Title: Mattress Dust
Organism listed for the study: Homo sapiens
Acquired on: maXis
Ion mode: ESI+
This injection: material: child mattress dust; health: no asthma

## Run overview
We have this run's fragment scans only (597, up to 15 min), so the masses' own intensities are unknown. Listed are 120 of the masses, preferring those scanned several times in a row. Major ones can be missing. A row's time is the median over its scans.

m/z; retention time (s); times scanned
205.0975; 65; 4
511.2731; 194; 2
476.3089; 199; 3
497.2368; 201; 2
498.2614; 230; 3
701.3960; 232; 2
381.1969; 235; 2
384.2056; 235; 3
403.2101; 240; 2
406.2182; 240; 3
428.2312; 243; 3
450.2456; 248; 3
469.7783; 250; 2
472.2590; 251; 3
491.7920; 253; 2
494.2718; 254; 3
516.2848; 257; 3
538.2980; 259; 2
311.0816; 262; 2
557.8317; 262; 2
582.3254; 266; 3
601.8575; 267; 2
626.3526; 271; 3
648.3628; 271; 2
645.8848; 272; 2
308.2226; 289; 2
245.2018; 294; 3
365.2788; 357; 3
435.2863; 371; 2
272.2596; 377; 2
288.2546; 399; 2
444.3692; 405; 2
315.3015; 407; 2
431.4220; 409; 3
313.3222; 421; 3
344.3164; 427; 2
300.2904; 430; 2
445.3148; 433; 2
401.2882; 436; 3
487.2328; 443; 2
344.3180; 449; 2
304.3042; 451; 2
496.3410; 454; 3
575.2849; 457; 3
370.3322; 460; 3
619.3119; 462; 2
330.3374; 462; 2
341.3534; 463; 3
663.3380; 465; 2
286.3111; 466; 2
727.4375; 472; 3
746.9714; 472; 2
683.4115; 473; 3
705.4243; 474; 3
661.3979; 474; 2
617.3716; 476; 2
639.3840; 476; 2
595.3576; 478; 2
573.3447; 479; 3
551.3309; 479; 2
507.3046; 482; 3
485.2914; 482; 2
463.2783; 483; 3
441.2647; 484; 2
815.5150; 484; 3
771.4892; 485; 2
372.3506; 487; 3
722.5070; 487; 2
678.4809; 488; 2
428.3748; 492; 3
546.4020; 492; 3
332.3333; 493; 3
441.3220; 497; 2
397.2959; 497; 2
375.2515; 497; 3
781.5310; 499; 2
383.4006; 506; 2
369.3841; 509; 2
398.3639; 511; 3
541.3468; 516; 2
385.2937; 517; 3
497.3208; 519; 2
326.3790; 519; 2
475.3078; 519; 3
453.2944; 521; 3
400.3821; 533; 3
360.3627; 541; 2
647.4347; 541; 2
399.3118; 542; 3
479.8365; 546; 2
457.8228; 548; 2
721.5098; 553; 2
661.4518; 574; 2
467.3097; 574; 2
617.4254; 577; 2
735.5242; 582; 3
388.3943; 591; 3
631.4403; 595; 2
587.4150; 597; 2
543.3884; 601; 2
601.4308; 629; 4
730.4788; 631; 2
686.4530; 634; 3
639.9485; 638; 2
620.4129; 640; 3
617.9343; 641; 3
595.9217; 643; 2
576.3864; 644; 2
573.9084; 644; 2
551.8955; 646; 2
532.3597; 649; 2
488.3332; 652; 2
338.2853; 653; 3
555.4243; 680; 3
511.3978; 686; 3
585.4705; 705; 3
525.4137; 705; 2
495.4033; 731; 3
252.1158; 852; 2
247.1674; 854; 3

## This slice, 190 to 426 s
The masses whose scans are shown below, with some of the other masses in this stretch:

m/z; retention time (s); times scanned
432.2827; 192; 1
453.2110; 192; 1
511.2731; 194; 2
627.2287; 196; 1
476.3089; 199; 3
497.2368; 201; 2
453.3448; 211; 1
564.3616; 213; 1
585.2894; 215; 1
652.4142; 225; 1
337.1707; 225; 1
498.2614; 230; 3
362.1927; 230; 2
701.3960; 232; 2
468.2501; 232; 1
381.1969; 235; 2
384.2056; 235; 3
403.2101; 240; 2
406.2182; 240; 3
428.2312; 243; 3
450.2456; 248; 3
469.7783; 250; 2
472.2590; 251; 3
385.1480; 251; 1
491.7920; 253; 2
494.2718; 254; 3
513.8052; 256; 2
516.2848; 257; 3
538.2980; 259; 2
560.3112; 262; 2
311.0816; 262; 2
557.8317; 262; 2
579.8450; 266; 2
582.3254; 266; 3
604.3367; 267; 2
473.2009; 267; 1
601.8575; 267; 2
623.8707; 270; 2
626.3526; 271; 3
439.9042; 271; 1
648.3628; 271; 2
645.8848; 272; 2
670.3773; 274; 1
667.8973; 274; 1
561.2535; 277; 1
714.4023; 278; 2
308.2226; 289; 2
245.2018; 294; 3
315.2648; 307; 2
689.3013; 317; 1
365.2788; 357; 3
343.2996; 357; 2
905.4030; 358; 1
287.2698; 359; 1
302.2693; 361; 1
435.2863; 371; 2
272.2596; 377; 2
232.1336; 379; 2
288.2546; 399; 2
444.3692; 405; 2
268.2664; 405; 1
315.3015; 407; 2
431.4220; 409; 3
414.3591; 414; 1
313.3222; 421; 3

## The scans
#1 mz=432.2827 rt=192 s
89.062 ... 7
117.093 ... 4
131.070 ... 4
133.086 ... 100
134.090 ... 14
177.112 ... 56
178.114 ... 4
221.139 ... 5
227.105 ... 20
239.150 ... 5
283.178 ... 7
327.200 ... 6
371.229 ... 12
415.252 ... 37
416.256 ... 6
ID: Likely Nonaethylene glycol, OCCOCCOCCOCCOCCOCCOCCOCCOCCO (C18H38O10, [M+NH4]+). Confidence 0.90.
Possible structures for C18H38O10 [M+NH4]+ (probability):
- 90% Nonaethylene glycol, OCCOCCOCCOCCOCCOCCOCCOCCOCCO
- 10% other
Assigned peaks:
- 415.252 = C18H39O10+ loss of NH3
- 371.229 = C16H35O9+ (piece *OCCOCCOCCOCCOCCOCCOCCOCCO)
- 327.200 = C14H31O8+ (piece *OCCOCCOCCOCCOCCOCCOCCO)
- 239.150 = C10H23O6+ (piece *OCCOCCOCCOCCOCCO)
- 227.105 = C15H15O2+
- 221.139 = C10H21O5+ (piece *CCOCCOCCOCCOCCO)
- 131.070 = C6H11O3+

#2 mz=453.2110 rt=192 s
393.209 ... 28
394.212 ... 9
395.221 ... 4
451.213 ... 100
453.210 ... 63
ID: Comes out with scan 1, and the two masses fit one molecule, C18H38O10, as [M+NH4]+ there and [M+K]+ here. The ion is then C18H38KO10+.

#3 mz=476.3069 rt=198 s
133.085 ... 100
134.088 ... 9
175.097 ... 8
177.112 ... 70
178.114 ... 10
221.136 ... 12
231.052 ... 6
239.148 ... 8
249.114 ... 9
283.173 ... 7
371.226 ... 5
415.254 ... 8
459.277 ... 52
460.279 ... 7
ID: Likely decaethylene glycol, OCCOCCOCCOCCOCCOCCOCCOCCOCCOCCO (C20H42O11, [M+NH4]+). Confidence 0.87. Class: Organooxygen compounds.
Possible structures for C20H42O11 [M+NH4]+ (probability):
- 87% decaethylene glycol, OCCOCCOCCOCCOCCOCCOCCOCCOCCOCCO
- 13% other
Assigned peaks:
- 459.277 = C20H43O11+ loss of NH3
- 415.254 = C18H39O10+ (piece *OCCOCCOCCOCCOCCOCCOCCOCCOCCO)
- 371.226 = C16H35O9+ (piece *OCCOCCOCCOCCOCCOCCOCCOCCO)
- 283.173 = C12H27O7+ (piece *OCCOCCOCCOCCOCCOCCO)
- 249.114 = C14H17O4+
- 239.148 = C10H23O6+ (piece *OCCOCCOCCOCCOCCO)
- 221.136 = C10H21O5+ (piece *CCOCCOCCOCCOCCO)
- 175.097 = C8H15O4+

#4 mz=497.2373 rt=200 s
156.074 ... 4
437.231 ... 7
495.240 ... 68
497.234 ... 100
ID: Appears at about the same time as scan 3, and together they fit one molecule, C20H42O11, as [M+NH4]+ there and [M+K]+ here. So this ion is probably C20H42KO11+.

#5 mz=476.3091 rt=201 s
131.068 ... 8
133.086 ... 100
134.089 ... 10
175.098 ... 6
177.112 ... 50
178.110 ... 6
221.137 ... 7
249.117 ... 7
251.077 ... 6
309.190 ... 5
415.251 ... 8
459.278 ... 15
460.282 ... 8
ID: Likely decaethylene glycol, OCCOCCOCCOCCOCCOCCOCCOCCOCCOCCO (C20H42O11, [M+NH4]+). Confidence 0.86. Class: Organooxygen compounds.
Possible structures for C20H42O11 [M+NH4]+ (probability):
- 86% decaethylene glycol, OCCOCCOCCOCCOCCOCCOCCOCCOCCOCCO
- 14% other
Assigned peaks:
- 459.278 = C20H43O11+ loss of NH3
- 415.251 = C18H39O10+ (piece *OCCOCCOCCOCCOCCOCCOCCOCCOCCO)
- 251.077 = C9H15O8+
- 221.137 = C10H21O5+ (piece *CCOCCOCCOCCOCCO)
- 175.098 = C8H15O4+
- 131.068 = C6H11O3+

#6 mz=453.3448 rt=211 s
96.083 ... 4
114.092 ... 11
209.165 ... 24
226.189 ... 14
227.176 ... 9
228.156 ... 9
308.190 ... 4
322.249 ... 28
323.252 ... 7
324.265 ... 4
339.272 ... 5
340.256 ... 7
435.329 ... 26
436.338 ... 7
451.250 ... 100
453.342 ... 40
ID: Best ion formula, uncertain: C24H45N4O4+. Confidence 0.75.
Assigned peaks:
- 453.342 = C24H45N4O4+ precursor
- 435.329 = C24H43N4O3+ loss of H2O
- 340.256 = C18H34N3O3+ loss of C6H11NO
- 339.272 = C18H35N4O2+ loss of C6H10O2
- 227.176 = C12H23N2O2+
- 226.189 = C12H24N3O+
- 209.165 = C12H21N2O+
- 114.092 = C6H12NO+

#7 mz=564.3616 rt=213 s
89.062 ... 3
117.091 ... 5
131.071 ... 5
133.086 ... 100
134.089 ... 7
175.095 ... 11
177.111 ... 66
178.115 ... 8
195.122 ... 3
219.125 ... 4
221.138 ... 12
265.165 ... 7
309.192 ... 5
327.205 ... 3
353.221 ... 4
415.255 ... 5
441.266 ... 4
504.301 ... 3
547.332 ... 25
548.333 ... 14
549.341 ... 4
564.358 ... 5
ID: Likely dodecaethylene glycol, OCCOCCOCCOCCOCCOCCOCCOCCOCCOCCOCCOCCO (C24H50O13, [M+NH4]+). Confidence 0.88. Class: Organooxygen compounds.
Possible structures for C24H50O13 [M+NH4]+ (probability):
- 88% dodecaethylene glycol, OCCOCCOCCOCCOCCOCCOCCOCCOCCOCCOCCOCCO
- 12% other
Assigned peaks:
- 564.358 = C24H54NO13+ precursor
- 548.333 = C23H50NO13+ loss of CH4
- 547.332 = C24H51O13+ loss of NH3
- 415.255 = C18H39O10+ (piece *OCCOCCOCCOCCOCCOCCOCCOCCOCCO)
- 309.192 = C14H29O7+ (piece *CCOCCOCCOCCOCCOCCOCCO)
- 265.165 = C12H25O6+ (piece *CCOCCOCCOCCOCCOCCO)
- 221.138 = C10H21O5+ (piece *CCOCCOCCOCCOCCO)
- 175.095 = C8H15O4+
- 131.071 = C6H11O3+
- 117.091 = C6H13O2+

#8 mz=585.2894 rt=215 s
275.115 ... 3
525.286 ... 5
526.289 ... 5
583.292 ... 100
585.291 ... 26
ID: Appears at about the same time as scan 7, and the two masses fit one molecule, C24H50O13, as [M+NH4]+ there and [M+K]+ here. So this ion is probably C24H50KO13+.

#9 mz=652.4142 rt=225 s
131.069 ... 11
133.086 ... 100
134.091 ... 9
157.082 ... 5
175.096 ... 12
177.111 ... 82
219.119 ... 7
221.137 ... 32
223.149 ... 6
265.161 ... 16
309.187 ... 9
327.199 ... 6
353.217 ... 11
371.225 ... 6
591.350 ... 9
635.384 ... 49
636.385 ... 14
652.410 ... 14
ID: Likely HO-PEG14-OH, OCCOCCOCCOCCOCCOCCOCCOCCOCCOCCOCCOCCOCCOCCO (C28H58O15, [M+NH4]+). Confidence 0.83. Class: Organooxygen compounds.
Possible structures for C28H58O15 [M+NH4]+ (probability):
- 83% HO-PEG14-OH, OCCOCCOCCOCCOCCOCCOCCOCCOCCOCCOCCOCCOCCOCCO
- 17% other
Assigned peaks:
- 652.410 = C28H62NO15+ precursor
- 635.384 = C28H59O15+ loss of NH3
- 371.225 = C16H35O9+ (piece *OCCOCCOCCOCCOCCOCCOCCOCCO)
- 353.217 = C16H33O8+ (piece *CCOCCOCCOCCOCCOCCOCCOCCO)
- 265.161 = C19H21O+
- 223.149 = C17H19+
- 221.137 = C10H21O5+ (piece *CCOCCOCCOCCOCCO)
- 219.119 = C17H15+
- 175.096 = C8H15O4+
- 131.069 = C6H11O3+

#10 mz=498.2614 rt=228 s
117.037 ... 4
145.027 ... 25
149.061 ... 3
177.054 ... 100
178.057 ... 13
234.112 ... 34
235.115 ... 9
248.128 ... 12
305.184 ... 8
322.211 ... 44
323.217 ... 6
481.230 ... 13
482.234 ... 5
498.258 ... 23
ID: Ion formula C27H36N3O6+; adduct and structure open. Confidence 1.00.
Assigned peaks:
- 498.258 = C27H36N3O6+ precursor
- 481.230 = C27H33N2O6+ loss of NH3
- 322.211 = C17H28N3O3+ loss of C10H8O3
- 305.184 = C17H25N2O3+ loss of C10H11NO3
- 248.128 = C14H18NO3+
- 234.112 = C13H16NO3+
- 177.054 = C10H9O3+

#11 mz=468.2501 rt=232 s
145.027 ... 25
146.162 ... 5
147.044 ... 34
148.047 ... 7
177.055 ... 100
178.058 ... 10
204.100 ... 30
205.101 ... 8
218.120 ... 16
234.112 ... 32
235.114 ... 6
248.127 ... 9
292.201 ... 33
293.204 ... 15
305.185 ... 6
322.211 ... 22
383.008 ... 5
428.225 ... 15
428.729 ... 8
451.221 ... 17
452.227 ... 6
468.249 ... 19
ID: Ion formula C26H34N3O5+; adduct and structure open. Confidence 1.00.
Assigned peaks:
- 468.249 = C26H34N3O5+ precursor
- 451.221 = C26H31N2O5+ loss of NH3
- 322.211 = C17H28N3O3+ loss of C9H6O2
- 305.185 = C17H25N2O3+ loss of C9H9NO2
- 292.201 = C16H26N3O2+ loss of C10H8O3
- 248.127 = C14H18NO3+
- 234.112 = C13H16NO3+
- 218.120 = C13H16NO2+
- 205.101 = C16H13+
- 204.100 = C12H14NO2+
- 177.055 = C10H9O3+
- 147.044 = C9H7O2+
- 145.027 = C9H5O2+

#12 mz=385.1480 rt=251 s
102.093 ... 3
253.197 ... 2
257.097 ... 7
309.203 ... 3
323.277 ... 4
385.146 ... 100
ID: Ion formula C16H26NaO9+; adduct and structure open. Another ion of the same compound would help confirm this.

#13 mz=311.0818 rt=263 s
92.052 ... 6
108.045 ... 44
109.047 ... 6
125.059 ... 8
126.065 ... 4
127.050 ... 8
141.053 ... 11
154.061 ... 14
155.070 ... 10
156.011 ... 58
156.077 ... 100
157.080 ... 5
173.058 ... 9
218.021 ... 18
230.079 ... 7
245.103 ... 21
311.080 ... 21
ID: Likely Sulfadimethoxine, COc1cc(NS(=O)(=O)c2ccc(N)cc2)nc(OC)n1 (C12H14N4O4S, [M+H]+). Confidence 0.78. Class: Benzene and substituted derivatives.
Possible structures for C12H14N4O4S [M+H]+ (probability):
- 78% Sulfadimethoxine, COc1cc(NS(=O)(=O)c2ccc(N)cc2)nc(OC)n1
- 9% sulphamoprine, COc1cc(OC)nc(NS(=O)(=O)c2ccc(N)cc2)n1
- 5% Sulfadoxine, COc1ncnc(NS(=O)(=O)c2ccc(N)cc2)c1OC
- 8% other
Assigned peaks:
- 311.080 = C12H15N4O4S+ precursor
- 245.103 = C12H13N4O2+ loss of H2O2S
- 156.077 = C6H10N3O2+ (piece *Nc1cc(OC)nc(OC)n1)
- 156.011 = C6H6NO2S+ (piece *S(=O)(=O)c1ccc(N)cc1)
- 155.070 = C8H11O3+ loss of C4H4N4OS
- 154.061 = C6H8N3O2+ (piece *Nc1cc(OC)nc(OC)n1)
- 127.050 = C5H7N2O2+ loss of C7H8N2O2S
- 126.065 = C5H8N3O+ loss of C7H7NO3S
- 125.059 = C7H9O2+ loss of C5H6N4O2S
- 108.045 = C6H6NO+
- 92.052 = C3H10NS+

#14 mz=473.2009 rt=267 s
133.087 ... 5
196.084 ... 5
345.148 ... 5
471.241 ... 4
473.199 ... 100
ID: C20H34NaO11+; most likely C20H34O11 as [M+Na]+. No structure assigned. Confidence 0.93. Class: Carboxylic acids and derivatives. Another ion of the same compound would help confirm this.

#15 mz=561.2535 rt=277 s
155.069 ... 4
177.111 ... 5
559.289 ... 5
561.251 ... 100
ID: C24H42NaO13+; most likely C24H42O13 as [M+Na]+. No structure assigned. Confidence 0.92. Class: Carboxylic acids and derivatives. Another ion of the same compound would help confirm this.

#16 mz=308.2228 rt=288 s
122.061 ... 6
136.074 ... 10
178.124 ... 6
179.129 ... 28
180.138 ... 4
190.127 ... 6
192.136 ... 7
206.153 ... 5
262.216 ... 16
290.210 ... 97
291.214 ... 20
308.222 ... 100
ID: C18H30NO3+; most likely C18H29NO3 as [M+H]+. No structure assigned. Confidence 1.00. Class: Pyridines and derivatives.
Assigned peaks:
- 308.222 = C18H30NO3+ precursor
- 290.210 = C18H28NO2+ loss of H2O
- 262.216 = C17H28NO+ loss of CH2O2
- 206.153 = C13H20NO+ loss of C5H10O2
- 192.136 = C12H18NO+ loss of C6H12O2
- 180.138 = C11H18NO+ loss of C7H12O2
- 178.124 = C11H16NO+ loss of C7H14O2
- 136.074 = C8H10NO+ loss of C10H20O2
- 122.061 = C7H8NO+ loss of C11H22O2

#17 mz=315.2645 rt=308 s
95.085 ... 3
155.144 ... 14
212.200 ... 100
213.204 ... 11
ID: Tentatively 2-[3-(decanoylamino)propyl-dimethylazaniumyl]acetate, CCCCCCCCCC(=O)NCCC[N+](C)(C)CC(=O)[O-] (C17H34N2O3, [M+H]+). Confidence 0.54.
Possible structures for C17H34N2O3 [M+H]+ (probability):
- 54% 2-[3-(decanoylamino)propyl-dimethylazaniumyl]acetate, CCCCCCCCCC(=O)NCCC[N+](C)(C)CC(=O)[O-]
- 46% other
Assigned peaks:
- 212.200 = C13H26NO+ loss of C4H9NO2
- 155.144 = C10H19O+ loss of C7H16N2O2

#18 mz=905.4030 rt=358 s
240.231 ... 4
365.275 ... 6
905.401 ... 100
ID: Best ion formula, uncertain: C40H66NaO21+. Another ion of the same compound would help confirm this.

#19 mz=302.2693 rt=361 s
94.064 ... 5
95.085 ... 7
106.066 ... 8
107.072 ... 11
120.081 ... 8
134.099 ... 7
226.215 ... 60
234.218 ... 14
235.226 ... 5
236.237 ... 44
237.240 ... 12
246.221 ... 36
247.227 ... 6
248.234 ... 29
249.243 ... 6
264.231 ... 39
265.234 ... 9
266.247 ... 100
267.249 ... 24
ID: Best ion formula, uncertain: C17H36NO3+. Confidence 0.51.
Assigned peaks:
- 266.247 = C17H32NO+ loss of 2 H2O
- 236.237 = C16H30N+
- 226.215 = C14H28NO+ loss of C3H8O2
- 120.081 = C8H10N+
- 106.066 = C7H8N+
- 95.085 = C7H11+
- 94.064 = C6H8N+

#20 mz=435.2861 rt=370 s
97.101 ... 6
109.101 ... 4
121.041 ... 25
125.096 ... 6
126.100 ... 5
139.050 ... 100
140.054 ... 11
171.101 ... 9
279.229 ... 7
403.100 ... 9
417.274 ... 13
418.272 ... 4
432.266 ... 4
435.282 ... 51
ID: C24H39N2O5+; most likely C24H38N2O5 as [M+H]+. No structure assigned. Confidence 0.82.
Possible structures for C24H38N2O5 [M+H]+ (probability):
- 11% O=C(O)CCCCCCCCCCCCCCCCC(=O)Nc1ncccc1C(=O)O (in silico)
- 89% other
Assigned peaks:
- 435.282 = C24H39N2O5+ precursor
- 417.274 = C24H37N2O4+ loss of H2O
- 171.101 = C9H15O3+
- 139.050 = C6H7N2O2+
- 125.096 = C8H13O+
- 121.041 = C6H5N2O+
- 109.101 = C8H13+
- 97.101 = C7H13+

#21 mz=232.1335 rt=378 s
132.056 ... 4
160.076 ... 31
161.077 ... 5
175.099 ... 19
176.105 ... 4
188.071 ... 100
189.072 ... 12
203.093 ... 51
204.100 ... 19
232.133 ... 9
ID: Neutral formula C14H17NO2 ([M+H]+); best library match 7-Diethylamino-4-methylcoumarin, SMILES CCN(CC)c1ccc2c(C)cc(=O)oc2c1.
Assigned peaks:
- 232.133 = C14H18NO2+ precursor
- 204.100 = C12H14NO2+ loss of C2H4
- 188.071 = C11H10NO2+ loss of C3H8
- 160.076 = C10H10NO+ loss of C4H8O

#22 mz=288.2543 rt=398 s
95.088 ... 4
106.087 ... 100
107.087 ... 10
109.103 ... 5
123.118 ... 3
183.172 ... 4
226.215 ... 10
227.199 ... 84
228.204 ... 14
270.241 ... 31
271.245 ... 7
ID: Likely Lauryl diethanolamide, CCCCCCCCCCCC(=O)N(CCO)CCO or a close isomer (C16H33NO3, [M+H]+). Confidence 0.84. Class: Fatty Acyls.
Assigned peaks:
- 270.241 = C16H32NO2+ loss of H2O
- 227.199 = C14H27O2+ loss of C2H7NO
- 226.215 = C14H28NO+ loss of C2H6O2
- 109.103 = C8H13+
- 106.087 = C4H12NO2+ loss of C12H22O

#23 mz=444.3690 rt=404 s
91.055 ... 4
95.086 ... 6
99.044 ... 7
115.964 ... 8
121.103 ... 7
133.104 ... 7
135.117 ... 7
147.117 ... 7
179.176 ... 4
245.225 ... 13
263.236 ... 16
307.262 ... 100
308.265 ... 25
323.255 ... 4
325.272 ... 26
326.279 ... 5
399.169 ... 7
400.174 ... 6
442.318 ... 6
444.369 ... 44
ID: Small ions: 121.103 C9H13+, 95.086 C7H11+.

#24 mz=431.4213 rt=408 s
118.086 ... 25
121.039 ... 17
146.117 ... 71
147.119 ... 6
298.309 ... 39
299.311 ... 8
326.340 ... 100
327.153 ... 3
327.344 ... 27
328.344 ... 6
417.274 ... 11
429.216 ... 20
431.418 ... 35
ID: Likely CCCCCCCCCCCCCCCCN(CCO)CCCN(CCO)CCO or a close isomer (C25H54N2O3, [M+H]+). Confidence 0.71. Class: Organonitrogen compounds.
Assigned peaks:
- 431.418 = C25H55N2O3+ precursor
- 326.340 = C21H44NO+ loss of C4H11NO2
- 298.309 = C19H40NO+ loss of C6H15NO2
- 146.117 = C7H16NO2+
- 118.086 = C5H12NO2+

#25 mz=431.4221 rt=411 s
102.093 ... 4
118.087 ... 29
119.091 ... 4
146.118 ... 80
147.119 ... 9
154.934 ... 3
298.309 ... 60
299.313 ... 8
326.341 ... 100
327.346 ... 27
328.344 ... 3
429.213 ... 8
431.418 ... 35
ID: Likely CCCCCCCCCCCCCCCCN(CCO)CCCN(CCO)CCO or a close isomer (C25H54N2O3, [M+H]+). Confidence 0.72. Class: Organonitrogen compounds.
Assigned peaks:
- 431.418 = C25H55N2O3+ precursor
- 326.341 = C21H44NO+ loss of C4H11NO2
- 298.309 = C19H40NO+ loss of C6H15NO2
- 146.118 = C7H16NO2+
- 118.087 = C5H12NO2+

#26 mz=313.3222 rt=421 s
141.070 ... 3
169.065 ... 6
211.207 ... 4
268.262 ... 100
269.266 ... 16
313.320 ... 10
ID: Likely N-[3-(dimethylamino)propyl]tetradecanamide, CCCCCCCCCCCCCC(=O)NCCCN(C)C or a close isomer (C19H40N2O, [M+H]+). Confidence 0.80. Class: Fatty Acyls.
Assigned peaks:
- 313.320 = C19H41N2O+ precursor
- 268.262 = C17H34NO+ loss of C2H7N

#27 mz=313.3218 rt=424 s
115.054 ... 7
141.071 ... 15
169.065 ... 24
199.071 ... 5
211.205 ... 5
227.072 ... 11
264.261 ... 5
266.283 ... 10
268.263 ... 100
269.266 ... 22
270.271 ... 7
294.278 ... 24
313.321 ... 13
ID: Likely N-[3-(dimethylamino)propyl]tetradecanamide, CCCCCCCCCCCCCC(=O)NCCCN(C)C or a close isomer (C19H40N2O, [M+H]+). Confidence 0.76.
Assigned peaks:
- 313.321 = C19H41N2O+ precursor
- 268.263 = C17H34NO+ loss of C2H7N
- 266.283 = C18H36N+ loss of CH5NO
- 211.205 = C14H27O+ loss of C5H14N2

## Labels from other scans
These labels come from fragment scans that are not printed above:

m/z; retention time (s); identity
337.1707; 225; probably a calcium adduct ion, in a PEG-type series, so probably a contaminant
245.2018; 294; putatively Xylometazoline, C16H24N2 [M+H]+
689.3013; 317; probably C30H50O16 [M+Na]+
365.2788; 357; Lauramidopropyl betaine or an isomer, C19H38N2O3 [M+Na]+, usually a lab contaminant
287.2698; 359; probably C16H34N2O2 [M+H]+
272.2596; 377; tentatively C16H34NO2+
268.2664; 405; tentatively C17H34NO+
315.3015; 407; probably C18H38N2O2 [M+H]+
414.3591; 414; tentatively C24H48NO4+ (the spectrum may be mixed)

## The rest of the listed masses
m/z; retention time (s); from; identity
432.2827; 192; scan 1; likely Nonaethylene glycol, C18H38O10 [M+NH4]+, usually a lab contaminant
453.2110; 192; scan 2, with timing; probably [M+K]+ of the molecule that gives 432.2827 (likely Nonaethylene glycol), usually a lab contaminant
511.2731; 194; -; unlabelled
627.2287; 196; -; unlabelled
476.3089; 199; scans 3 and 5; likely decaethylene glycol, C20H42O11 [M+NH4]+, usually a lab contaminant
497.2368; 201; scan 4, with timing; probably [M+K]+ of the molecule that gives 476.3089 (likely decaethylene glycol), usually a lab contaminant
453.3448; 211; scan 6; tentatively C24H45N4O4+
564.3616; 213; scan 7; likely dodecaethylene glycol, C24H50O13 [M+NH4]+, usually a lab contaminant
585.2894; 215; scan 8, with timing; probably [M+K]+ of the molecule that gives 564.3616 (likely dodecaethylene glycol), usually a lab contaminant
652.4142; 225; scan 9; likely HO-PEG14-OH, C28H58O15 [M+NH4]+, usually a lab contaminant
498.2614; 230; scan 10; C27H36N3O6+
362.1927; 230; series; likely a PEG-type polymer or detergent, in a series with steps of C2H4O
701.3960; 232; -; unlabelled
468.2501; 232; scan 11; C26H34N3O5+
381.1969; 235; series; likely a PEG-type polymer or detergent, in a series with steps of C2H4O
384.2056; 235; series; likely a PEG-type polymer or detergent, in a series with steps of C2H4O
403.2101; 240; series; likely a PEG-type polymer or detergent, in a series with steps of C2H4O
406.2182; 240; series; likely a PEG-type polymer or detergent, in a series with steps of C2H4O
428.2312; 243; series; likely a PEG-type polymer or detergent, in a series with steps of C2H4O
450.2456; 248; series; likely a PEG-type polymer or detergent, in a series with steps of C2H4O
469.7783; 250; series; likely a PEG-type polymer or detergent, in a series with steps of C2H4O
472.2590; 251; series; likely a PEG-type polymer or detergent, in a series with steps of C2H4O
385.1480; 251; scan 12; probably C16H26NaO9+
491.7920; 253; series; likely a PEG-type polymer or detergent, in a series with steps of C2H4O
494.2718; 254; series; likely a PEG-type polymer or detergent, in a series with steps of C2H4O
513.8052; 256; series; likely a PEG-type polymer or detergent, in a series with steps of C2H4O
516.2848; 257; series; likely a PEG-type polymer or detergent, in a series with steps of C2H4O
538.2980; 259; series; likely a PEG-type polymer or detergent, in a series with steps of C2H4O
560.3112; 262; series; likely a PEG-type polymer or detergent, in a series with steps of C2H4O
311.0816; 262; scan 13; likely Sulfadimethoxine, C12H14N4O4S [M+H]+, often an added standard
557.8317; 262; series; likely a PEG-type polymer or detergent, in a series with steps of C2H4O
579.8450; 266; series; likely a PEG-type polymer or detergent, in a series with steps of C2H4O
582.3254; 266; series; likely a PEG-type polymer or detergent, in a series with steps of C2H4O
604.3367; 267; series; likely a PEG-type polymer or detergent, in a series with steps of C2H4O
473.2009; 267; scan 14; probably C20H34O11 [M+Na]+
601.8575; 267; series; likely a PEG-type polymer or detergent, in a series with steps of C2H4O
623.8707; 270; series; likely a PEG-type polymer or detergent, in a series with steps of C2H4O
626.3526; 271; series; likely a PEG-type polymer or detergent, in a series with steps of C2H4O
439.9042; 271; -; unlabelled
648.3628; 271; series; likely a PEG-type polymer or detergent, in a series with steps of C2H4O
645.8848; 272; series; likely a PEG-type polymer or detergent, in a series with steps of C2H4O
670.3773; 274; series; likely a PEG-type polymer or detergent, in a series with steps of C2H4O
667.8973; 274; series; likely a PEG-type polymer or detergent, in a series with steps of C2H4O
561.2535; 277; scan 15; probably C24H42O13 [M+Na]+
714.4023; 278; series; likely a PEG-type polymer or detergent, in a series with steps of C2H4O
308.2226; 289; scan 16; probably C18H29NO3 [M+H]+
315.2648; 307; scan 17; tentatively 2-[3-(decanoylamino)propyl-dimethylazaniumyl]acetate, C17H34N2O3 [M+H]+, usually a lab contaminant
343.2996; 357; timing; probably [M+H]+ of the molecule that gives 365.2788 (Lauramidopropyl betaine or an isomer), usually a lab contaminant
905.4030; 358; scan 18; tentatively C40H66NaO21+
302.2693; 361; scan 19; tentatively C17H36NO3+
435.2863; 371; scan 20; probably C24H38N2O5 [M+H]+
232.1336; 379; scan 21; putatively 7-Diethylamino-4-methylcoumarin, C14H17NO2 [M+H]+, usually a lab contaminant
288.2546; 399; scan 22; likely Lauryl diethanolamide or an isomer, C16H33NO3 [M+H]+, usually a lab contaminant
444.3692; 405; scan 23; unlabelled
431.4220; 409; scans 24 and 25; likely CCCCCCCCCCCCCCCCN(CCO)CCCN(CCO)CCO or an isomer, C25H54N2O3 [M+H]+
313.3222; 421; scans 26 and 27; likely N-[3-(dimethylamino)propyl]tetradecanamide or an isomer, C19H40N2O [M+H]+, usually a lab contaminant

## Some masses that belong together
- At 192 s, 2 masses probably come from one molecule, likely Nonaethylene glycol (C18H38O10), usually a lab contaminant: 432.2827 [M+NH4]+ and 453.2110 [M+K]+.
- At 199 s, 2 masses probably come from one molecule, likely decaethylene glycol (C20H42O11), usually a lab contaminant: 476.3089 [M+NH4]+ and 497.2368 [M+K]+.
- At 213 s, 2 masses probably come from one molecule, likely dodecaethylene glycol (C24H50O13), usually a lab contaminant: 564.3616 [M+NH4]+ and 585.2894 [M+K]+.
- At 357 s, 2 masses probably come from one molecule, Lauramidopropyl betaine or an isomer (C19H38N2O3), usually a lab contaminant: 365.2788 [M+Na]+ and 343.2996 [M+H]+.